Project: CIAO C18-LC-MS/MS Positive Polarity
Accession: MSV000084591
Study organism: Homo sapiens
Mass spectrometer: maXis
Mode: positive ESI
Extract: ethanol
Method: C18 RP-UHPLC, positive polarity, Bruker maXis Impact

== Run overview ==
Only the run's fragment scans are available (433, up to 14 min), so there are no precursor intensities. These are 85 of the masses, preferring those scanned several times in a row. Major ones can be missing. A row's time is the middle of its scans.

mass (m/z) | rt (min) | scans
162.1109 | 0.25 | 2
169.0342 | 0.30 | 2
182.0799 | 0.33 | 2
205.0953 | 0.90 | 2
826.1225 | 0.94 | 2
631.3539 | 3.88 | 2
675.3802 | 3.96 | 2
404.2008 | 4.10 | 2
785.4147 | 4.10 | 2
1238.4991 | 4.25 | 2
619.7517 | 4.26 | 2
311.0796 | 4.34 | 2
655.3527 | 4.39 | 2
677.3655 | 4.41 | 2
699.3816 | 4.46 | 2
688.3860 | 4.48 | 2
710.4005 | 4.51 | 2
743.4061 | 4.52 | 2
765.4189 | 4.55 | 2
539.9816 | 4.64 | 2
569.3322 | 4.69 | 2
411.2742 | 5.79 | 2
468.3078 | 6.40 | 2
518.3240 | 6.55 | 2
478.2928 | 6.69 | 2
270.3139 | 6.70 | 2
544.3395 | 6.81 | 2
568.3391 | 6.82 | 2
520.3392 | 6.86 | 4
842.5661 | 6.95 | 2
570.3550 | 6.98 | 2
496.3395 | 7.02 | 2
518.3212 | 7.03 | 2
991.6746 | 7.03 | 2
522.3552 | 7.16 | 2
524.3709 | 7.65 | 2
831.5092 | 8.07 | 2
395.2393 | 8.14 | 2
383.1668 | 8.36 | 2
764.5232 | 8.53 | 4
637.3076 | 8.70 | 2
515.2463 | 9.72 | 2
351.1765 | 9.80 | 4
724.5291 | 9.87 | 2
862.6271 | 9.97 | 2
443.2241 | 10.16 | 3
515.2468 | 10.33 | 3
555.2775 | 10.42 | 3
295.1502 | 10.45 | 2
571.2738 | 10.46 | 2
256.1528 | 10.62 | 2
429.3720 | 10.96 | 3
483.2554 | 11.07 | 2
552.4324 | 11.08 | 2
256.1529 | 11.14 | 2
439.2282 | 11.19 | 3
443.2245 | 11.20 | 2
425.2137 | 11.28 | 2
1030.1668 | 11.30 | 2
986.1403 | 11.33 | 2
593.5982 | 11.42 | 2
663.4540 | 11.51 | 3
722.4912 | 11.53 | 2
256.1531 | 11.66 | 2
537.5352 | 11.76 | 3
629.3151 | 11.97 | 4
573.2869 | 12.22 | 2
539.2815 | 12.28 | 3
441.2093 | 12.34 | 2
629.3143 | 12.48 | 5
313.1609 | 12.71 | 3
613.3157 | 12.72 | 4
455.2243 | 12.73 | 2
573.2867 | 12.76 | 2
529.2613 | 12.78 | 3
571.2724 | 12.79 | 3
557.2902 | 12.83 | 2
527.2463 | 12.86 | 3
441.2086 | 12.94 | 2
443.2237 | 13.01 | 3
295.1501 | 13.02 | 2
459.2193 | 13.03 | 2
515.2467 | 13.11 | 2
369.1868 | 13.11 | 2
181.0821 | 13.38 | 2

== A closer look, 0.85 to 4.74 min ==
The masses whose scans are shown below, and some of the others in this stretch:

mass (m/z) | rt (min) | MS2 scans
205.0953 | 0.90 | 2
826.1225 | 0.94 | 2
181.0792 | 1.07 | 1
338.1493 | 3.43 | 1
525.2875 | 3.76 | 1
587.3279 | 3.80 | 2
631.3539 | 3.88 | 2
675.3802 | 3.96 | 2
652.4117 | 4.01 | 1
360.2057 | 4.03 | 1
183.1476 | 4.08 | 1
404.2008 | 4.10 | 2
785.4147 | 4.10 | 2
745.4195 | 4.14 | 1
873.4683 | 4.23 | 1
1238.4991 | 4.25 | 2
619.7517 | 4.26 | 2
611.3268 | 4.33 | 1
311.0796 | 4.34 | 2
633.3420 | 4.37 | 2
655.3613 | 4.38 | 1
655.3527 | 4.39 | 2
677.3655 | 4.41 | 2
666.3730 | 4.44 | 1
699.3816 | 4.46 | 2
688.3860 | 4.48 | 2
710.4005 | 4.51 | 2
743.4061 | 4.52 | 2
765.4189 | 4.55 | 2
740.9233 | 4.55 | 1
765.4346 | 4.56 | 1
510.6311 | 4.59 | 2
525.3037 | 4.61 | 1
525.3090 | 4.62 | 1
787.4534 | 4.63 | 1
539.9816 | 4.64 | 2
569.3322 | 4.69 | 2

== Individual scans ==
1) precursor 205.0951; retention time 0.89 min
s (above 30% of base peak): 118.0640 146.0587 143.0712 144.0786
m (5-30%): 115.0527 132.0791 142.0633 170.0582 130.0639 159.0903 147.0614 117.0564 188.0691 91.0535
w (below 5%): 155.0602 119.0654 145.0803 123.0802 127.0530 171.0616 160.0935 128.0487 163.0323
[M+H]+ of C11H12N2O2, probably Tryptophan, NC(Cc1c[nH]c2ccccc12)C(=O)O. Estimated probability 0.72.
Candidates for C11H12N2O2 [M+H]+, with the chance of each: Tryptophan, NC(Cc1c[nH]c2ccccc12)C(=O)O: 72%; something else: 28%
Peaks: 91.0535 C7H7+; 115.0527 C9H7+; 118.0640 C8H8N+ from *c1c[nH]c2ccccc12; 130.0639 C9H8N+ indolylmethyl (quinolinium); 132.0791 C9H10N+ from *Cc1c[nH]c2ccccc12; 142.0633 C10H8N+; 144.0786 C10H10N+; 146.0587 C9H8NO+; 159.0903 C10H11N2+ tryptophan immonium; 170.0582 C11H8NO+; 188.0691 C11H10NO2+

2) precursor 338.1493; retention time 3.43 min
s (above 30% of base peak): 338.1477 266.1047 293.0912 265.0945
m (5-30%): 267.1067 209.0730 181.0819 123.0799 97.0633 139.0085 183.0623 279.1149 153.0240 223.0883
[M+H]+ of C19H19N3O3, probably Zolpidem carboxylic acid, Cc1ccc2nc(-c3ccc(C(=O)O)cc3)c(CC(=O)N(C)C)n2c1. Estimated probability 0.83.
Candidates for C19H19N3O3 [M+H]+, with the chance of each: Zolpidem carboxylic acid, Cc1ccc2nc(-c3ccc(C(=O)O)cc3)c(CC(=O)N(C)C)n2c1: 83%; Cc1ccc(-c2nc3ccc(C(=O)O)cn3c2CC(=O)N(C)C)cc1: 9%; something else: 8%
Peaks: 97.0633 C6H9O+; 265.0945 C16H13N2O2+ from *Cc1c(-c2ccc(C(=O)O)cc2)nc2ccc(C)cn12; 293.0912 C17H13N2O3+; 338.1477 C19H20N3O3+ precursor

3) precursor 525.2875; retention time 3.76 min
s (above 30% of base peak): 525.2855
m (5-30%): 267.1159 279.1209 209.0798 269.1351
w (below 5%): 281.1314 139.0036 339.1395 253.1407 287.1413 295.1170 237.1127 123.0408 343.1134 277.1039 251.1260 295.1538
Tentatively undecaethylene glycol, OCCOCCOCCOCCOCCOCCOCCOCCOCCOCCOCCO (C22H46O12, [M+Na]+). This ion alone may not settle the call. Estimated probability 0.67.
Peaks: 251.1260 C14H19O4+; 253.1407 C14H21O4+; 279.1209 C15H19O5+; 525.2855 C22H46NaO12+ precursor

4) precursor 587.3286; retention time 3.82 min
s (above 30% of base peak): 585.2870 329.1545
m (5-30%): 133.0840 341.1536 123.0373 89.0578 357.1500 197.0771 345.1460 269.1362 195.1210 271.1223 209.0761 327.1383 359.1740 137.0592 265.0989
Best ion formula, uncertain: C26H51O14+. A better scan would help confirm this. Much of the strong signal is not assigned to this ion.

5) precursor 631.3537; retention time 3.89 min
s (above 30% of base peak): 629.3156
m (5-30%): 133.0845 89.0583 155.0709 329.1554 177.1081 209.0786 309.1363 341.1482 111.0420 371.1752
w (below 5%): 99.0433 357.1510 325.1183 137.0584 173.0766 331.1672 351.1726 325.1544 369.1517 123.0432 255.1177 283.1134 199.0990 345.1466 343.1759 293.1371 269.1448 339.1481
Best ion formula, uncertain: C28H55O15+. A better scan would help confirm this. Much of the strong signal is not assigned to this ion.

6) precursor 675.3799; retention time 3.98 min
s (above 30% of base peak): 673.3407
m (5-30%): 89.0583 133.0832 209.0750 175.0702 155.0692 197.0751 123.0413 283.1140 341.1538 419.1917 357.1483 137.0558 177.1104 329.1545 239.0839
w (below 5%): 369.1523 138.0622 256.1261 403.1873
Best ion formula, uncertain: C30H59O16+. A better scan would help confirm this. Much of the strong signal is not assigned to this ion.

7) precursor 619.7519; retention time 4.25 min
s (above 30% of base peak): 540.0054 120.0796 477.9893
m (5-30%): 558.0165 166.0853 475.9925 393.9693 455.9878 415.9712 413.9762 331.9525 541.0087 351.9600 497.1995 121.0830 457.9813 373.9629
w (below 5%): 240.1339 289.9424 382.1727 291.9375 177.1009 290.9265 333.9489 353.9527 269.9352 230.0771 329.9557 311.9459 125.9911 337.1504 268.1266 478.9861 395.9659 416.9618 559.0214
Reads as inorganic or metal-containing ion. Estimated probability 0.80.

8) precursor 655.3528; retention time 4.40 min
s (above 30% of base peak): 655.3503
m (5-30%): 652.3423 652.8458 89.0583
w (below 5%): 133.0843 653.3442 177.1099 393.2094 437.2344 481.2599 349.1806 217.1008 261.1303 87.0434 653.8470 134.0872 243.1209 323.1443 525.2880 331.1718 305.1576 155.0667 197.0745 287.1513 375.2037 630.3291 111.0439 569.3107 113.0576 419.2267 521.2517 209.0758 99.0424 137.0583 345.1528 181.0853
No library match. No confident formula. By mass alone: 89.0583 C4H9O2+, 87.0434 C4H7O2+. Often a marker: 89.0583 (polyethylene glycol unit); isomers are possible.

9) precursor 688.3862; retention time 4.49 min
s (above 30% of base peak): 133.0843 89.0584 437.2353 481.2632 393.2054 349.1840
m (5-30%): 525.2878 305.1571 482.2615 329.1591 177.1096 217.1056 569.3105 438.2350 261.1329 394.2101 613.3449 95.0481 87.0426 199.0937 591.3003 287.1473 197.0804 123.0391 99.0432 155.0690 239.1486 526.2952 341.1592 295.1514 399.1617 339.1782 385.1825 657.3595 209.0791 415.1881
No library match. No confident formula. By mass alone: 89.0584 C4H9O2+, 87.0426 C4H7O2+. Often a marker: 89.0584 (polyethylene glycol unit); isomers are possible.

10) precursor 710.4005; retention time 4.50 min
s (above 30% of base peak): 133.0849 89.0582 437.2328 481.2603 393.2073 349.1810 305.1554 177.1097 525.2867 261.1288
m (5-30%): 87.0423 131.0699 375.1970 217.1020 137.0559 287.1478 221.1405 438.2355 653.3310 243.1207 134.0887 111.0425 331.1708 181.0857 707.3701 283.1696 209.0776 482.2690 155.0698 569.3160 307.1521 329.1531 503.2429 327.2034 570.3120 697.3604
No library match. No confident formula. By mass alone: 89.0582 C4H9O2+, 87.0423 C4H7O2+. Often a marker: 89.0582 (polyethylene glycol unit); isomers are possible.

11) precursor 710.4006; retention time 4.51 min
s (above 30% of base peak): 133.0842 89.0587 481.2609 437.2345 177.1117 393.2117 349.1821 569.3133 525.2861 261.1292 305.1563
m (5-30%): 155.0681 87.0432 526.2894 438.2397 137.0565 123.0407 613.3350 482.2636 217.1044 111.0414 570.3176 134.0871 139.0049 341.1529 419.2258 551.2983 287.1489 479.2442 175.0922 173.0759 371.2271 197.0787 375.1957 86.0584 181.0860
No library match. No confident formula. By mass alone: 89.0587 C4H9O2+, 87.0432 C4H7O2+, 86.0584 C4H8NO+. Often a marker: 89.0587 (polyethylene glycol unit); isomers are possible.

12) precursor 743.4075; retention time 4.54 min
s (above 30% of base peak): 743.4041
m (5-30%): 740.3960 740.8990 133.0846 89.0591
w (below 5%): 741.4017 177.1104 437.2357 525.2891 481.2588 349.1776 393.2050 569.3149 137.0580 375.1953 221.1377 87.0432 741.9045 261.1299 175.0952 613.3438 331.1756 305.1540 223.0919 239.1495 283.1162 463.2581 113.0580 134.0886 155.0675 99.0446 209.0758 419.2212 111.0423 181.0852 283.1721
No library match. No confident formula. By mass alone: 89.0591 C4H9O2+, 87.0432 C4H7O2+. Often a marker: 89.0591 (polyethylene glycol unit); isomers are possible.

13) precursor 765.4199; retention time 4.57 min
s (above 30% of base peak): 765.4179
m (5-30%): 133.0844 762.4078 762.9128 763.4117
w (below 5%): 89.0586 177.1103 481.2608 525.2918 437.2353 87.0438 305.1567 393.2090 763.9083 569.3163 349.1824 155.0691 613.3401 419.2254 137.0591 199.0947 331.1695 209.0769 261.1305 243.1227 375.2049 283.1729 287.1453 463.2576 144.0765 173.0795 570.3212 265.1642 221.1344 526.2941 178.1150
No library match. No confident formula. By mass alone: 89.0586 C4H9O2+, 87.0438 C4H7O2+. Often a marker: 89.0586 (polyethylene glycol unit); isomers are possible.

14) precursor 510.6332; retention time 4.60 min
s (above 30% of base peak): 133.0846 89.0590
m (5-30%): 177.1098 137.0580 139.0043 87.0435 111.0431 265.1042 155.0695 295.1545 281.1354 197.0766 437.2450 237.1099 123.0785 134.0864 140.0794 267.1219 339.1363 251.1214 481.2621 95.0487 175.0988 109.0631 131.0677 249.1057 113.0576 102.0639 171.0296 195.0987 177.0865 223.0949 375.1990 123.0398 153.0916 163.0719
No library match. No confident formula. By mass alone: 102.0639 C3H8N3O+, 89.0590 C4H9O2+, 87.0435 C4H7O2+. Often a marker: 89.0590 (polyethylene glycol unit); isomers are possible.

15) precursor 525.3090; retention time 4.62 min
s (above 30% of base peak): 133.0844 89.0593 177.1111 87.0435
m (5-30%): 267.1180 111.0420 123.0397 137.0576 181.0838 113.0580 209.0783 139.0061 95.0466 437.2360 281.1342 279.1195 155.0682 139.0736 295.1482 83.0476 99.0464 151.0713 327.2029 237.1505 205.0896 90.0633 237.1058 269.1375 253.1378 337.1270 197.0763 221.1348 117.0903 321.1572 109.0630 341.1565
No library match. No confident formula. By mass alone: 89.0593 C4H9O2+, 87.0435 C4H7O2+. Often a marker: 89.0593 (polyethylene glycol unit); isomers are possible.

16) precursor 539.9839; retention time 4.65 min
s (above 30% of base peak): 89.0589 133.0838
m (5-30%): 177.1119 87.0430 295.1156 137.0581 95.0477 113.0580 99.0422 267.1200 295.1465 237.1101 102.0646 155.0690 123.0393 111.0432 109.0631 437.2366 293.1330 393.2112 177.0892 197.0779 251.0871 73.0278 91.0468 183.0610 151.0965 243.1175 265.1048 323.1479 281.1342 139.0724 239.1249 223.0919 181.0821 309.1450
Best ion formula, uncertain: C18H16BrClN7O4S+. Estimated probability 0.52.
Peaks: 73.0278 C3H5O2+; 87.0430 C4H7O2+; 95.0477 C6H7O+; 99.0422 C5H7O2+; 102.0646 C3H8N3O+; 109.0631 C7H9O+; 113.0580 C6H9O2+; 151.0965 C7H11N4+; 239.1249 C14H15N4+; 265.1048 C15H13N4O+; 295.1156 C16H15N4O2+

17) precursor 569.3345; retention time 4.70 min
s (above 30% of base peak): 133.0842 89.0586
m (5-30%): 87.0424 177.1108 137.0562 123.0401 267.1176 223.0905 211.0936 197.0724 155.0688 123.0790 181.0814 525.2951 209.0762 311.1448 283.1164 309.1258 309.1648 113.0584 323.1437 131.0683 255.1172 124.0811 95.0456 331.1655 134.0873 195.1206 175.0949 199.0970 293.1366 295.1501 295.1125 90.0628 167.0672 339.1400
Best ion formula, uncertain: C30H49O10+. A better scan would help confirm this. Estimated probability 0.73.
Peaks: 87.0424 C4H7O2+; 89.0586 C4H9O2+; 113.0584 C6H9O2+; 131.0683 C6H11O3+; 133.0842 C6H13O3+; 155.0688 C8H11O3+; 175.0949 C8H15O4+; 177.1108 C8H17O4+; 195.1206 C8H19O5+; 211.0936 C11H15O4+; 283.1164 C14H19O6+; 293.1366 C16H21O5+; 295.1125 C15H19O6+; 295.1501 C16H23O5+; 309.1258 C23H17O+; 309.1648 C17H25O5+; 311.1448 C16H23O6+; 323.1437 C17H23O6+; 339.1400 C17H23O7+

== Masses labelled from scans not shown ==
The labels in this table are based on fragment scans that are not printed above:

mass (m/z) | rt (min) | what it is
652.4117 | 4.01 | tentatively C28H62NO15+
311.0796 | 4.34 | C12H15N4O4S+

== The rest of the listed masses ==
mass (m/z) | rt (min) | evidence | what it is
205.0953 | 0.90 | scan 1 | likely Tryptophan, C11H12N2O2 [M+H]+
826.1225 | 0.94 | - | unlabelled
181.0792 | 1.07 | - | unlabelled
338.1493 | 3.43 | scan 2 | likely Zolpidem carboxylic acid, C19H19N3O3 [M+H]+
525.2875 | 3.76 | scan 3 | tentatively undecaethylene glycol, C22H46O12 [M+Na]+, usually a lab contaminant
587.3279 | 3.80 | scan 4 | tentatively C26H51O14+ (the spectrum may be mixed)
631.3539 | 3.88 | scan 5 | tentatively C28H55O15+ (the spectrum may be mixed)
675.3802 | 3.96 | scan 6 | tentatively C30H59O16+ (the spectrum may be mixed)
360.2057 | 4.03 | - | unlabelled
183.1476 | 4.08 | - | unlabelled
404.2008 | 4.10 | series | probably a PEG-type polymer or detergent, one of a series with steps of C2H4O
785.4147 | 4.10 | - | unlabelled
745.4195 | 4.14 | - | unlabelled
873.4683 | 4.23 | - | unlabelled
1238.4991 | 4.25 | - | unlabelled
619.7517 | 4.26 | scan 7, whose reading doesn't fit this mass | unlabelled
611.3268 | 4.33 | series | probably a PEG-type polymer or detergent, one of a series with steps of C2H4O
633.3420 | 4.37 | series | probably a PEG-type polymer or detergent, one of a series with steps of C2H4O
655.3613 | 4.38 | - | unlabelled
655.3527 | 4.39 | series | probably a PEG-type polymer or detergent, one of a series with steps of C2H4O
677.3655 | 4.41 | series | probably a PEG-type polymer or detergent, one of a series with steps of C2H4O
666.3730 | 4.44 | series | probably a PEG-type polymer or detergent, one of a series with steps of C2H4O
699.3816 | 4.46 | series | probably a PEG-type polymer or detergent, one of a series with steps of C2H4O
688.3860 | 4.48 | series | probably a PEG-type polymer or detergent, one of a series with steps of C2H4O
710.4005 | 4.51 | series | probably a PEG-type polymer or detergent, one of a series with steps of C2H4O
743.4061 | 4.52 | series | probably a PEG-type polymer or detergent, one of a series with steps of C2H4O
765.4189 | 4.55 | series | probably a PEG-type polymer or detergent, one of a series with steps of C2H4O
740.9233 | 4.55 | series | probably a PEG-type polymer or detergent, one of a series with steps of C2H4O
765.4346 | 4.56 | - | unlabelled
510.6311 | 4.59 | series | probably a PEG-type polymer or detergent, one of a series with steps of C2H4O
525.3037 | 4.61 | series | probably a PEG-type polymer or detergent, one of a series with steps of C2H4O
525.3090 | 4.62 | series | probably a PEG-type polymer or detergent, one of a series with steps of C2H4O
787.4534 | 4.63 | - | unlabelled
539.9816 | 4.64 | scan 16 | tentatively C18H16BrClN7O4S+
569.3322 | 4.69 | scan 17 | tentatively C30H49O10+, in a PEG-type series, so probably a contaminant